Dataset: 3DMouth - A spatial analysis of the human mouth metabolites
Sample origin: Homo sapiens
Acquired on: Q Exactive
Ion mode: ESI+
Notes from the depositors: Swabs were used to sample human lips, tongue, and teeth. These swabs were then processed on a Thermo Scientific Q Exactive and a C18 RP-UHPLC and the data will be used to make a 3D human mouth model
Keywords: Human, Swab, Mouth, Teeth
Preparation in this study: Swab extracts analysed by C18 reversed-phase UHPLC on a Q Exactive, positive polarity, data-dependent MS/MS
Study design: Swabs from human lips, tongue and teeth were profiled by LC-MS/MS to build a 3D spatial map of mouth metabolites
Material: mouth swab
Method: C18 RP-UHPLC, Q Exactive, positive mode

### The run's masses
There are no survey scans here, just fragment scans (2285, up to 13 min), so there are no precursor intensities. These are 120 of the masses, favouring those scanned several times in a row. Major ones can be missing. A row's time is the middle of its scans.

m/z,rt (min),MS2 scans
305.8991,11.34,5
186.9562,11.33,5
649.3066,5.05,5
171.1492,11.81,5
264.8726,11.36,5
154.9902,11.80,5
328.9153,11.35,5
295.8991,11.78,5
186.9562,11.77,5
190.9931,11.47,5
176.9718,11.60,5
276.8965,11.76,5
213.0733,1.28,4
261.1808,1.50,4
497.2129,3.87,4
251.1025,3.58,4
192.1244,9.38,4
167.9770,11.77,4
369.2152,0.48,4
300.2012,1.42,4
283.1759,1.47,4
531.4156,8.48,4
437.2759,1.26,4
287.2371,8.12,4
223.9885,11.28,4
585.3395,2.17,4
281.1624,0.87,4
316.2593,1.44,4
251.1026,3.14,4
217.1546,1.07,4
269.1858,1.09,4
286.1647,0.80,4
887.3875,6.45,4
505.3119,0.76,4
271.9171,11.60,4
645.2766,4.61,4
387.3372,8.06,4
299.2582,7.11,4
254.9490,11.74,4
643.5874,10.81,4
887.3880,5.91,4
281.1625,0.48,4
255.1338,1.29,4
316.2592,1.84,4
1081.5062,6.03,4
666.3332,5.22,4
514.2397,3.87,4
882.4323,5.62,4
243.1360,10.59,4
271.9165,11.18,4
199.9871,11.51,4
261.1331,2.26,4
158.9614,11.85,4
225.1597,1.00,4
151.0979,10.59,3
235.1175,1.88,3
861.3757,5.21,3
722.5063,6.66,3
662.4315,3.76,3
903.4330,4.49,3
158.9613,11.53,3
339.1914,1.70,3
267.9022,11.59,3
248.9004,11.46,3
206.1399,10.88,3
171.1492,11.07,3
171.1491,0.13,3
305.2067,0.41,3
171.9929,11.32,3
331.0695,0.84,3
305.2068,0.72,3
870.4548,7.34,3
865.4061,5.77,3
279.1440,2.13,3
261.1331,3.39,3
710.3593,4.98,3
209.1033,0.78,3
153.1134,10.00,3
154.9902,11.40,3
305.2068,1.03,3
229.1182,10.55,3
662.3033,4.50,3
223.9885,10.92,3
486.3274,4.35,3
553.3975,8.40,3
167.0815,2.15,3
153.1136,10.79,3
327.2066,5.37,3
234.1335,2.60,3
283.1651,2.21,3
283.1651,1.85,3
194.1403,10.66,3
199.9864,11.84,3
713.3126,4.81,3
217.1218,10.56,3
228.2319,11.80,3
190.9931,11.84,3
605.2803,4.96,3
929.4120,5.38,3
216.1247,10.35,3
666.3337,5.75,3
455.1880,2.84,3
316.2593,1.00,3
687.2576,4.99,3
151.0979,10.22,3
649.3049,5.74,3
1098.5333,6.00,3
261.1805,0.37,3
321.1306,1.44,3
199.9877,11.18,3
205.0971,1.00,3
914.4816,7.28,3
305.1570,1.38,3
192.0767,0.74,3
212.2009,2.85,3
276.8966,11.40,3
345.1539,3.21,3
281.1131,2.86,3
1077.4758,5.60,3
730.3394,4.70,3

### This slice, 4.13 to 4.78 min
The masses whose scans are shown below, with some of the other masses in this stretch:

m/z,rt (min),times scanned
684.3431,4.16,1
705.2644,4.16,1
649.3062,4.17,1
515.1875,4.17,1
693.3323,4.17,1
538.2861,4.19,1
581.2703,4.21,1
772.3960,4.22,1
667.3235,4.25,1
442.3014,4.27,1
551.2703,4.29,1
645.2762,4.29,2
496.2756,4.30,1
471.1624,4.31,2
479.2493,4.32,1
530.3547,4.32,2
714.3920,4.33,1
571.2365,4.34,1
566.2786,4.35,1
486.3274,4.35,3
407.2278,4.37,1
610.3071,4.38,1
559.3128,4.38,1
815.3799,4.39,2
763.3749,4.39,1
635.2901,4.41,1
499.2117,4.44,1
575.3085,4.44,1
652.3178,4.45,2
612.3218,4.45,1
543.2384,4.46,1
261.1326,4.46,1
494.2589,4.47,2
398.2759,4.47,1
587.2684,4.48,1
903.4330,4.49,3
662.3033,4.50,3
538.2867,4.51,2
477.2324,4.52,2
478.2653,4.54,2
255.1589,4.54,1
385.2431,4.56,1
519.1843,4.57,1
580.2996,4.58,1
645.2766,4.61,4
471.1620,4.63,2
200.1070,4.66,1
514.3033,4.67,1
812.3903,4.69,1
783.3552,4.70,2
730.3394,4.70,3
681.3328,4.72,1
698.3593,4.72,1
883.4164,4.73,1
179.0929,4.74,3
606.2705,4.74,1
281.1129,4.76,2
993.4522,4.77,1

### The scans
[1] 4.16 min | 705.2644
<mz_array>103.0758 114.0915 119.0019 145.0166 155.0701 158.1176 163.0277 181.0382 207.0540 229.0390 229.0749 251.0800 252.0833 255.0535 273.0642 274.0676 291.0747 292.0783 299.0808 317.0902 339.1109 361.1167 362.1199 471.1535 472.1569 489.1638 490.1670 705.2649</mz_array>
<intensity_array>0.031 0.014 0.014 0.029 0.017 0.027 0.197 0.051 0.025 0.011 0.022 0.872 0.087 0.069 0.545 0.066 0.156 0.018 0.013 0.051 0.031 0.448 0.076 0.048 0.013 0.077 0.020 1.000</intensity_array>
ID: Ranked ion formulas (unconfirmed): C35H40F3N2O10+, score 0.81. Top candidate: [M+H]+ of C35H39F3N2O10. Assuming C35H40F3N2O10+: fragments: 489.1638 C25H24F3N2O5+, 471.1535 C25H22F3N2O4+, 273.0642 C15H8F3N2+, 251.0800 C13H10F3N2+.

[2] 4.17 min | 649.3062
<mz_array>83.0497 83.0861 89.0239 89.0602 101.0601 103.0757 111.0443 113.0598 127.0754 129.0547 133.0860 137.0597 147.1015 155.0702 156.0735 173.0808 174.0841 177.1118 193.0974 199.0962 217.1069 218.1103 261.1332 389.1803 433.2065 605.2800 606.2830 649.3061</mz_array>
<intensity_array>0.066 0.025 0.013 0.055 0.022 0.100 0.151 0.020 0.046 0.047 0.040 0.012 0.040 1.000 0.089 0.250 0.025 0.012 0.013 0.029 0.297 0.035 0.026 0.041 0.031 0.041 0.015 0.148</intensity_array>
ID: Tentative composition C30H49O15+.
Assigned peaks: 649.3061 = C30H49O15+ (precursor); 605.2800 = C28H45O14+; 389.1803 = C18H29O9+; 217.1069 = C10H17O5+; 173.0808 = C8H13O4+; 129.0547 = C6H9O3+; 127.0754 = C7H11O2+; 111.0443 = C6H7O2+; 103.0757 = C5H11O2+; 89.0602 = C4H9O2+; 83.0497 = C5H7O+
Ranked candidates for C30H48O15 [M+H]+: O=C1CCCCC(=O)OCCOCCOC(=O)CCCCC(=O)OCCOCCOC(=O)CCCCC(=O)OCCOCCO1 (in silico): 22%; something else: 78%

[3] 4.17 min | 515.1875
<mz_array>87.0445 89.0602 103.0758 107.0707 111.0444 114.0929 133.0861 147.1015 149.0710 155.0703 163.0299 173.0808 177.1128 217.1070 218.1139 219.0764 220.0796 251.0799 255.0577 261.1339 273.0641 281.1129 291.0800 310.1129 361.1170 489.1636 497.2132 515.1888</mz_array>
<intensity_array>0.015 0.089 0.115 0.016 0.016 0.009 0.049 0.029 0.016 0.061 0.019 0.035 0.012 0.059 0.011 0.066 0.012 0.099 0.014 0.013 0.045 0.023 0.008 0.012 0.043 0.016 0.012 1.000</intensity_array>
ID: Ion C22H36KO11+, likely [M+K]+ of C22H36O11; structure open. This ion alone may not settle the call.
Assigned peaks: 515.1888 = C22H36KO11+ (precursor); 261.1339 = C12H21O6+; 255.0577 = C17H12K+; 217.1070 = C10H17O5+; 177.1128 = C8H17O4+; 173.0808 = C8H13O4+; 147.1015 = C7H15O3+; 133.0861 = C6H13O3+; 111.0444 = C6H7O2+; 107.0707 = C4H11O3+; 103.0758 = C5H11O2+; 89.0602 = C4H9O2+; 87.0445 = C4H7O2+

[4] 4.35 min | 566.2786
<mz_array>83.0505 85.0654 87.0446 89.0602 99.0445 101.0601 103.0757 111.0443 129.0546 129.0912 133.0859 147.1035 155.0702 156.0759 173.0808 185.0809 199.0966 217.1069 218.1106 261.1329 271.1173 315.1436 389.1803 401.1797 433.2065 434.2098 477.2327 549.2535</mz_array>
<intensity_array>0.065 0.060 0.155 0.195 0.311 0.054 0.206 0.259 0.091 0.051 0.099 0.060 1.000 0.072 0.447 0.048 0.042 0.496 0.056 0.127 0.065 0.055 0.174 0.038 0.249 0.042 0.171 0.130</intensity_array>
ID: Precursor loses NH3 to 549.2535. Fragments with one fitting formula: 103.0757 C5H11O2+, 101.0601 C5H9O2+, 99.0445 C5H7O2+, 89.0602 C4H9O2+, 87.0446 C4H7O2+, 85.0654 C5H9O+. Commonly read as 89.0602 (polyethylene glycol unit), though other structures fit. Ranked ion formulas (unconfirmed): C25H44NO13+, score 0.41; C29H44NO8S+, score 0.22.

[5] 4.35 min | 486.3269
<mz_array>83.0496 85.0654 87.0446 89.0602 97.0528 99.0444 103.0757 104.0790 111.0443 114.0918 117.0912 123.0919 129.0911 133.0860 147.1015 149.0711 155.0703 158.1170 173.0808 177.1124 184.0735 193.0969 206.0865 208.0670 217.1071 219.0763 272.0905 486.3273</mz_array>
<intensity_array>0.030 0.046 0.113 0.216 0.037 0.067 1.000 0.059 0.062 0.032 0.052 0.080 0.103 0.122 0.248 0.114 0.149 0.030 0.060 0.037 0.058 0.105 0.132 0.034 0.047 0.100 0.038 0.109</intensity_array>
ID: Ion C22H48NO10+, likely [M+NH4]+ of C22H44O10; structure open.
Assigned peaks: 486.3273 = C22H48NO10+ (precursor); 217.1071 = C10H17O5+; 173.0808 = C8H13O4+; 147.1015 = C7H15O3+; 133.0860 = C6H13O3+; 129.0911 = C7H13O2+; 117.0912 = C6H13O2+; 111.0443 = C6H7O2+; 103.0757 = C5H11O2+; 99.0444 = C5H7O2+; 89.0602 = C4H9O2+; 87.0446 = C4H7O2+; 85.0654 = C5H9O+

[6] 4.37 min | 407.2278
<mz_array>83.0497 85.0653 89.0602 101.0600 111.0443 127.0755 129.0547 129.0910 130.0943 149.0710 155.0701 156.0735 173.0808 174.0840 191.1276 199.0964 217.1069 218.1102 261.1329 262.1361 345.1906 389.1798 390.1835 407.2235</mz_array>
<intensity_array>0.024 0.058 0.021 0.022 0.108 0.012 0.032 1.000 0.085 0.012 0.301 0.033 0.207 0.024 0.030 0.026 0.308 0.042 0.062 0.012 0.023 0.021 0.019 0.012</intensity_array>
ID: Ion C19H35O9+, likely [M+H]+ of C19H34O9; structure open. Likely class: Fatty Acyls.
Assigned peaks: 261.1329 = C12H21O6+; 217.1069 = C10H17O5+; 173.0808 = C8H13O4+; 129.0910 = C7H13O2+; 111.0443 = C6H7O2+; 85.0653 = C5H9O+

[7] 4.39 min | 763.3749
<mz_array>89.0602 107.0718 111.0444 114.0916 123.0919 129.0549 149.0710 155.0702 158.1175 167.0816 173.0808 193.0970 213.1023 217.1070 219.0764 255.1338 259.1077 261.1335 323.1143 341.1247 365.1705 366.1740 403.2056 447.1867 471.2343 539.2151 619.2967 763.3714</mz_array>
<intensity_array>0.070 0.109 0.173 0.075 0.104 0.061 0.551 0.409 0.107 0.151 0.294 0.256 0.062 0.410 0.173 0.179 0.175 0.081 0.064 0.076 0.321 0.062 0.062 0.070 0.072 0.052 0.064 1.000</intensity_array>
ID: Fragments with one fitting formula: 123.0919 C7H11N2+, 111.0444 C6H7O2+, 89.0602 C4H9O2+.

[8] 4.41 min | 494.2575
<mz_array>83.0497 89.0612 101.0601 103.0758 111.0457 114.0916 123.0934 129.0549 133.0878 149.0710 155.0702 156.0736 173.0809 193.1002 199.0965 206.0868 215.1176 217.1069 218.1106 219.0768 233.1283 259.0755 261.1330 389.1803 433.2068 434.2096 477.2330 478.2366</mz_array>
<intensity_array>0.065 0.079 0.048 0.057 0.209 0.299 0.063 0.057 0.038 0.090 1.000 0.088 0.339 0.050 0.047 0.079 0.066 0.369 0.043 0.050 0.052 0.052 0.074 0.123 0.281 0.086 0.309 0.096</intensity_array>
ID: Composition C22H40NO11+; not identified further. Likely class: Carboxylic acids and derivatives.
Assigned peaks: 477.2330 = C22H37O11+; 433.2068 = C20H33O10+; 389.1803 = C18H29O9+; 261.1330 = C12H21O6+; 259.0755 = C18H11O2+; 217.1069 = C10H17O5+; 199.0965 = C10H15O4+; 173.0809 = C8H13O4+; 129.0549 = C6H9O3+; 103.0758 = C5H11O2+; 101.0601 = C5H9O2+; 83.0497 = C5H7O+

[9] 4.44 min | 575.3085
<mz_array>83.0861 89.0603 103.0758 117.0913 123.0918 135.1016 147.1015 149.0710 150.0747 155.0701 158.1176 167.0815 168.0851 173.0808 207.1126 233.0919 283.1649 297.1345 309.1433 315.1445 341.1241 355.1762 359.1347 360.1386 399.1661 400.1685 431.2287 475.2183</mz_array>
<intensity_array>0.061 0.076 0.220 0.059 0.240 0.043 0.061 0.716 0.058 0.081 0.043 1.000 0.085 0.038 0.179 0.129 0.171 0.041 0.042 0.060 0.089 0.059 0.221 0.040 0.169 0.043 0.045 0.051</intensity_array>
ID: Ion C29H43N4O8+, likely [M+H]+ of C29H42N4O8; structure open.
Assigned peaks: 475.2183 = C23H31N4O7+; 431.2287 = C22H31N4O5+; 399.1661 = C20H23N4O5+; 359.1347 = C17H19N4O5+; 283.1649 = C14H23N2O4+; 233.0919 = C12H13N2O3+; 207.1126 = C11H15N2O2+; 167.0815 = C8H11N2O2+; 158.1176 = C8H16NO2+; 149.0710 = C8H9N2O+; 147.1015 = C7H15O3+; 135.1016 = C6H15O3+; 123.0918 = C7H11N2+; 117.0913 = C6H13O2+; 103.0758 = C5H11O2+; 83.0861 = C6H11+

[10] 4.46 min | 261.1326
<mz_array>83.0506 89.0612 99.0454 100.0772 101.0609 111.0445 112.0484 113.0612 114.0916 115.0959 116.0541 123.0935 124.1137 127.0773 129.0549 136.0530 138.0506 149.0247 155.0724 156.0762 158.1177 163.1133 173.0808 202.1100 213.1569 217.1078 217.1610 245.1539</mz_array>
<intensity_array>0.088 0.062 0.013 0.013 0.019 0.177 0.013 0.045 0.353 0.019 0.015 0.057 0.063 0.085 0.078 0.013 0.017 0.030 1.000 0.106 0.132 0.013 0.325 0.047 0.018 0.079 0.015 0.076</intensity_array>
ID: Composition C12H21O6+; not identified further. May be an in-source fragment. Much of the strong signal is not assigned to this ion.

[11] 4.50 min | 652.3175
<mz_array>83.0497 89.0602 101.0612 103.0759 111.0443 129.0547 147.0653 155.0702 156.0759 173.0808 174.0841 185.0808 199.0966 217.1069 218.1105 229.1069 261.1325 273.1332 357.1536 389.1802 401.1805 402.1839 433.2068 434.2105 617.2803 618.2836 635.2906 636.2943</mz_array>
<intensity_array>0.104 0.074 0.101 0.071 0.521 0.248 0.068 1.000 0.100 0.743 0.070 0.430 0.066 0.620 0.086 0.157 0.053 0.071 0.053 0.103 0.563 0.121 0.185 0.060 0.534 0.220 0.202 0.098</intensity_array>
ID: Ion C29H50NO15+, likely [M+NH4]+ of C29H46O15; structure open.
Assigned peaks: 635.2906 = C29H47O15+; 617.2803 = C29H45O14+; 433.2068 = C20H33O10+; 401.1805 = C19H29O9+; 389.1802 = C18H29O9+; 357.1536 = C17H25O8+; 273.1332 = C13H21O6+; 229.1069 = C11H17O5+; 217.1069 = C10H17O5+; 199.0966 = C10H15O4+; 185.0808 = C9H13O4+; 173.0808 = C8H13O4+; 147.0653 = C6H11O4+; 129.0547 = C6H9O3+; 111.0443 = C6H7O2+; 103.0759 = C5H11O2+; 89.0602 = C4H9O2+; 83.0497 = C5H7O+

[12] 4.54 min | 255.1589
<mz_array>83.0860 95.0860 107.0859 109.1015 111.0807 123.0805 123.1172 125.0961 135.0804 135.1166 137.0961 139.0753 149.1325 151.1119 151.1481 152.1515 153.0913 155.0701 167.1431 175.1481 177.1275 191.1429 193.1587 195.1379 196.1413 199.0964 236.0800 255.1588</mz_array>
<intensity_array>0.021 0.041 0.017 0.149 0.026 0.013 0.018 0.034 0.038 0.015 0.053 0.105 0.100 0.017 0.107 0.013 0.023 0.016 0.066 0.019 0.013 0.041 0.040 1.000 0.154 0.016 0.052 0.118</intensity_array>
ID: Ion C14H23O4+, likely [M+H]+ of C14H22O4; structure open.
Assigned peaks: 255.1588 = C14H23O4+ (precursor); 195.1379 = C12H19O2+; 191.1429 = C13H19O+; 167.1431 = C11H19O+; 151.1481 = C11H19+; 149.1325 = C11H17+; 139.0753 = C8H11O2+; 137.0961 = C9H13O+; 109.1015 = C8H13+; 95.0860 = C7H11+

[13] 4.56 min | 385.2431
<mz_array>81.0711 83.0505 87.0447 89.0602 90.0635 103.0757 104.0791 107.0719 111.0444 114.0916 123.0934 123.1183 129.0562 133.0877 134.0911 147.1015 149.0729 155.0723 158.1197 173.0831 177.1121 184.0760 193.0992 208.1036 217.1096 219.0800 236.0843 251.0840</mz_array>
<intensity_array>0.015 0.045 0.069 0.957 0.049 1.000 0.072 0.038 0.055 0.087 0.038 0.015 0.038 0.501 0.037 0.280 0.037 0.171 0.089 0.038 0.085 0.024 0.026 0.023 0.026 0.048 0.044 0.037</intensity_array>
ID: Composition C17H37O9+; not identified further. This ion alone may not settle the call.
Assigned peaks: 177.1121 = C8H17O4+; 147.1015 = C7H15O3+; 111.0444 = C6H7O2+; 103.0757 = C5H11O2+; 89.0602 = C4H9O2+; 87.0447 = C4H7O2+

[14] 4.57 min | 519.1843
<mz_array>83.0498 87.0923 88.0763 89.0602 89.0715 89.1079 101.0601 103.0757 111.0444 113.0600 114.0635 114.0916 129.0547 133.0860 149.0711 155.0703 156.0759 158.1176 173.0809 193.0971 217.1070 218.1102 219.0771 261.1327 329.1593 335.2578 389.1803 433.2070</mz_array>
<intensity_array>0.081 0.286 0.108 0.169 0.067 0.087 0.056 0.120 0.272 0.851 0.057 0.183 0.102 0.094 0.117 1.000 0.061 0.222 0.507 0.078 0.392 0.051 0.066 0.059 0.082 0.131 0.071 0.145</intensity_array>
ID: Fragments with one fitting formula: 111.0444 C6H7O2+, 103.0757 C5H11O2+, 101.0601 C5H9O2+, 89.1079 C4H13N2+, 89.0715 C3H9N2O+, 89.0602 C4H9O2+, 88.0763 C4H10NO+, 87.0923 C4H11N2+, 83.0498 C5H7O+. Commonly read as 89.0602 (polyethylene glycol unit), though other structures fit.

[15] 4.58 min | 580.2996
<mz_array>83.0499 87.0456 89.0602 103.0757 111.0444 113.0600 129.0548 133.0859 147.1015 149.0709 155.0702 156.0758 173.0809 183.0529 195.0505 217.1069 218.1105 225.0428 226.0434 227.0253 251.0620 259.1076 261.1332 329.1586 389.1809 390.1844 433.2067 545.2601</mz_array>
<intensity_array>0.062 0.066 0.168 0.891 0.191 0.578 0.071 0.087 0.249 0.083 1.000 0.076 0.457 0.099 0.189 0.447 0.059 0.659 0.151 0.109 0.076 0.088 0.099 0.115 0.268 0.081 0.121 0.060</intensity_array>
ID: Fragments with one fitting formula: 111.0444 C6H7O2+, 103.0757 C5H11O2+, 89.0602 C4H9O2+, 83.0499 C5H7O+. Commonly read as 89.0602 (polyethylene glycol unit), though other structures fit.

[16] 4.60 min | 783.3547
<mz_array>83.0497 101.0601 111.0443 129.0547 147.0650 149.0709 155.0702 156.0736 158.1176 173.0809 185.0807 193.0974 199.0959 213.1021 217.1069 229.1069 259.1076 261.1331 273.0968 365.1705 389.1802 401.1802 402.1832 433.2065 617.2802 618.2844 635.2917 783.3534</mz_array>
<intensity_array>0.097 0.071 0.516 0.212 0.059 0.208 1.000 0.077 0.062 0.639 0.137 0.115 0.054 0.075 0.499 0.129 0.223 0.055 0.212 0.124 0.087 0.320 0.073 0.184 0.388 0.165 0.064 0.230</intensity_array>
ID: Fragments with one fitting formula: 101.0601 C5H9O2+, 83.0497 C5H7O+.

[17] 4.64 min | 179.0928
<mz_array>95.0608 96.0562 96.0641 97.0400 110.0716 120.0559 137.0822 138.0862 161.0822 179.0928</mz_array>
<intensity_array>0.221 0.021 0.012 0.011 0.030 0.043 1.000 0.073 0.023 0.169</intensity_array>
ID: Composition C8H11N4O+; not identified further.
Assigned peaks: 179.0928 = C8H11N4O+ (precursor); 137.0822 = C6H9N4+; 120.0559 = C6H6N3+; 95.0608 = C5H7N2+

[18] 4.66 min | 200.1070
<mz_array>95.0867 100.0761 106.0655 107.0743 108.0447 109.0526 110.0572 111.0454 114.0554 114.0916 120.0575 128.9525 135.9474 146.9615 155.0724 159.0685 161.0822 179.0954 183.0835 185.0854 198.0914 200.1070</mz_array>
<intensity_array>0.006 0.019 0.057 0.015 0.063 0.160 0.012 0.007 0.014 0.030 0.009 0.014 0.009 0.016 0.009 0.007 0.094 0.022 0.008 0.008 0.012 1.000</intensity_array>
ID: Ion C13H14NO+, likely [M+H]+ of C13H13NO; structure open. Likely class: Benzene and substituted derivatives.
Assigned peaks: 200.1070 = C13H14NO+ (precursor); 109.0526 = C6H7NO+•; 108.0447 = C6H6NO+; 106.0655 = C7H8N+; 100.0761 = C5H10NO+

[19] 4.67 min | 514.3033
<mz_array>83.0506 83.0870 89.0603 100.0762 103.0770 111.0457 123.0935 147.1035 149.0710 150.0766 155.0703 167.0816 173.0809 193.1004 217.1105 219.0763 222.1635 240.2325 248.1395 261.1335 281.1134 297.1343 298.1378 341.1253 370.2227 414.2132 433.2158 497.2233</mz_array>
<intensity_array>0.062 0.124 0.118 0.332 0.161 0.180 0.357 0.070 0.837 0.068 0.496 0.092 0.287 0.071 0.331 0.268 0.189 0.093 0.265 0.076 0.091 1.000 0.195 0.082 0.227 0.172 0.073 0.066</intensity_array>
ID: Tentative composition C27H40N5O5+.
Assigned peaks: 414.2132 = C21H28N5O4+; 370.2227 = C17H30N4O5+•; 341.1253 = C17H17N4O4+; 297.1343 = C16H17N4O2+; 281.1134 = C13H17N2O5+; 248.1395 = C13H18N3O2+; 240.2325 = C15H30NO+; 219.0763 = C11H11N2O3+; 217.1105 = C13H15NO2+•; 173.0809 = C8H13O4+; 167.0816 = C8H11N2O2+; 149.0710 = C8H9N2O+; 100.0762 = C5H10NO+

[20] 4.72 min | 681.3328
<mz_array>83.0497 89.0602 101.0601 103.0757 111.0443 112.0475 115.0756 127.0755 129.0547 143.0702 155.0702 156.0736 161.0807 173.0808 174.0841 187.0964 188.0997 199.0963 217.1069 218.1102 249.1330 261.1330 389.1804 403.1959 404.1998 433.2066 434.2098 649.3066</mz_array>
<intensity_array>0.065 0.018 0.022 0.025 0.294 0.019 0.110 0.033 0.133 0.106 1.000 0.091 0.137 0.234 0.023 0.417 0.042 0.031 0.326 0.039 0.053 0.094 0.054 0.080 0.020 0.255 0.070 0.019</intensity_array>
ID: Ion C31H53O16+, likely [M+H]+ of C31H52O16; structure open. Likely class: Carboxylic acids and derivatives.
Assigned peaks: 433.2066 = C20H33O10+; 403.1959 = C19H31O9+; 389.1804 = C18H29O9+; 261.1330 = C12H21O6+; 249.1330 = C11H21O6+; 217.1069 = C10H17O5+; 187.0964 = C9H15O4+; 173.0808 = C8H13O4+; 161.0807 = C7H13O4+; 143.0702 = C7H11O3+; 129.0547 = C6H9O3+; 115.0756 = C6H11O2+; 111.0443 = C6H7O2+; 83.0497 = C5H7O+

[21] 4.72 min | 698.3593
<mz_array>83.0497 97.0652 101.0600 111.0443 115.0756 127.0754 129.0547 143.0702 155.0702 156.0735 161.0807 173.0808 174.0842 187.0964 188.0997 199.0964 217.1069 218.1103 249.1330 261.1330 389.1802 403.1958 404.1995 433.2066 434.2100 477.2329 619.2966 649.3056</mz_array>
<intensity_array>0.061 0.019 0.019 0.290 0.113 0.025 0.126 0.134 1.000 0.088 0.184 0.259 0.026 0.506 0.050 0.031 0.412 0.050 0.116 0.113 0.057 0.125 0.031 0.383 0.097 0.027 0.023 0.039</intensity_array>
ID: Appears at about the same time as scan 20, and the two masses fit one molecule, C31H52O16, as [M+H]+ there and [M+NH4]+ here. The ion is then C31H56NO16+.
Assigned peaks: 433.2066 = C20H33O10+; 403.1958 = C19H31O9+; 389.1802 = C18H29O9+; 261.1330 = C12H21O6+; 249.1330 = C11H21O6+; 217.1069 = C10H17O5+; 187.0964 = C9H15O4+; 173.0808 = C8H13O4+; 161.0807 = C7H13O4+; 143.0702 = C7H11O3+; 129.0547 = C6H9O3+; 115.0756 = C6H11O2+; 111.0443 = C6H7O2+; 83.0497 = C5H7O+

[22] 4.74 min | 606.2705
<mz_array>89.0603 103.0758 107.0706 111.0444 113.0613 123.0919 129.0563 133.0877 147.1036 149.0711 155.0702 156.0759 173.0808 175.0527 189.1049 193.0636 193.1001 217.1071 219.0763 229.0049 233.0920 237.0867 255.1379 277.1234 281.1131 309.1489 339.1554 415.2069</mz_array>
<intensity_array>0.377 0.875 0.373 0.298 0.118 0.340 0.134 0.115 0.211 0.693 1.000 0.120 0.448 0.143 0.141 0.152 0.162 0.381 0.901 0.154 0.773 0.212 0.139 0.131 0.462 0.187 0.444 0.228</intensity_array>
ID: Fragments with one fitting formula: 123.0919 C7H11N2+, 111.0444 C6H7O2+, 107.0706 C4H11O3+, 103.0758 C5H11O2+, 89.0603 C4H9O2+. Commonly read as 89.0603 (polyethylene glycol unit), though other structures fit.

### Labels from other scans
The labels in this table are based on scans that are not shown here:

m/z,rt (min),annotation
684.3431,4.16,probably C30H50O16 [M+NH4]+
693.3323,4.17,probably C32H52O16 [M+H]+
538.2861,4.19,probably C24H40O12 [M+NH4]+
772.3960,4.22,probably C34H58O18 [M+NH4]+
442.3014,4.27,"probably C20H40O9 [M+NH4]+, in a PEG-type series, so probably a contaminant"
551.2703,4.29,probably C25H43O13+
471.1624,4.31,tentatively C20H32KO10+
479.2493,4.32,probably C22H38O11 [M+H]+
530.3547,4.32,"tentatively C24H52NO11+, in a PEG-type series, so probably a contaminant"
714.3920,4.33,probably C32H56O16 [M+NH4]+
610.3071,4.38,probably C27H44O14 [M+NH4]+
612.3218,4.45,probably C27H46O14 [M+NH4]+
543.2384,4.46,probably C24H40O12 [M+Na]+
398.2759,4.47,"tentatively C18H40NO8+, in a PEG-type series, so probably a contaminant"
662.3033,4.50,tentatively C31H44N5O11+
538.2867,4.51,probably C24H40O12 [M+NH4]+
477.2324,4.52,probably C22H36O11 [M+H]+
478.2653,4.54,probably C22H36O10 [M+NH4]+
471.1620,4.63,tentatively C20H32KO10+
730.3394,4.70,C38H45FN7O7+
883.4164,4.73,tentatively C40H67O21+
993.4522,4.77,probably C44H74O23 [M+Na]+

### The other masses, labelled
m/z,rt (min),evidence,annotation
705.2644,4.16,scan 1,unknown
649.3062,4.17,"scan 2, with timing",probably [M+H-H2O]+ of the molecule that gives 684.3431 (C30H50O16)
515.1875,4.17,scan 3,probably C22H36O11 [M+K]+
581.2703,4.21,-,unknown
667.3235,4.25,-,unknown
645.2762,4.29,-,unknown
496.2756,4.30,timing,probably [M+NH4]+ of the molecule that gives 479.2493 (C22H38O11)
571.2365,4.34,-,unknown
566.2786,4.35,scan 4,unknown
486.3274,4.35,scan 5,"probably C22H44O10 [M+NH4]+, in a PEG-type series, so probably a contaminant"
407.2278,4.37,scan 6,probably C19H34O9 [M+H]+
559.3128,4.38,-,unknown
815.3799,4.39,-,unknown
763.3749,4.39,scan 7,unknown
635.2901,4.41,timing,probably [M+H]+ of the molecule that gives 652.3178 (C29H46O15)
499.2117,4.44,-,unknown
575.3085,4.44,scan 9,probably C29H42N4O8 [M+H]+
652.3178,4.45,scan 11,probably C29H46O15 [M+NH4]+
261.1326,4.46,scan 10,probably C12H21O6+ (the spectrum may be mixed)
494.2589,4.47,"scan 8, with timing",probably [M+NH4]+ of the molecule that gives 477.2324 (C22H36O11)
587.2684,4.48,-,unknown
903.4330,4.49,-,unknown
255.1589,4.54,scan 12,probably C14H22O4 [M+H]+
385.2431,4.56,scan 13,probably C17H37O9+
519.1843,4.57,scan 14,unknown
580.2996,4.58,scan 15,unknown
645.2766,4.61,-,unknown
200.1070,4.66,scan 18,probably C13H13NO [M+H]+
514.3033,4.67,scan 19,tentatively C27H40N5O5+
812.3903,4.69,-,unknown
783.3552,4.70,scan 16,unknown
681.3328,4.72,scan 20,probably C31H52O16 [M+H]+
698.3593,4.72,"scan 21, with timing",probably [M+NH4]+ of the molecule that gives 681.3328 (C31H52O16)
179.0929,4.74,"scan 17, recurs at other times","C8H11N4O+ (perhaps background, or a peak's tail)"
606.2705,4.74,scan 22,unknown
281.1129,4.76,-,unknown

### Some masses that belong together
- At 4.16 min, 2 masses probably come from one molecule, C30H50O16: 684.3431 [M+NH4]+ and 649.3062 [M+H-H2O]+.
- At 4.32 min, 2 masses probably come from one molecule, C22H38O11: 479.2493 [M+H]+ and 496.2756 [M+NH4]+.
- At 4.45 min, 2 masses probably come from one molecule, C29H46O15: 652.3178 [M+NH4]+ and 635.2901 [M+H]+.
- At 4.52 min, 2 masses probably come from one molecule, C22H36O11: 477.2324 [M+H]+ and 494.2589 [M+NH4]+.
- At 4.72 min, 2 masses probably come from one molecule, C31H52O16: 681.3328 [M+H]+ and 698.3593 [M+NH4]+.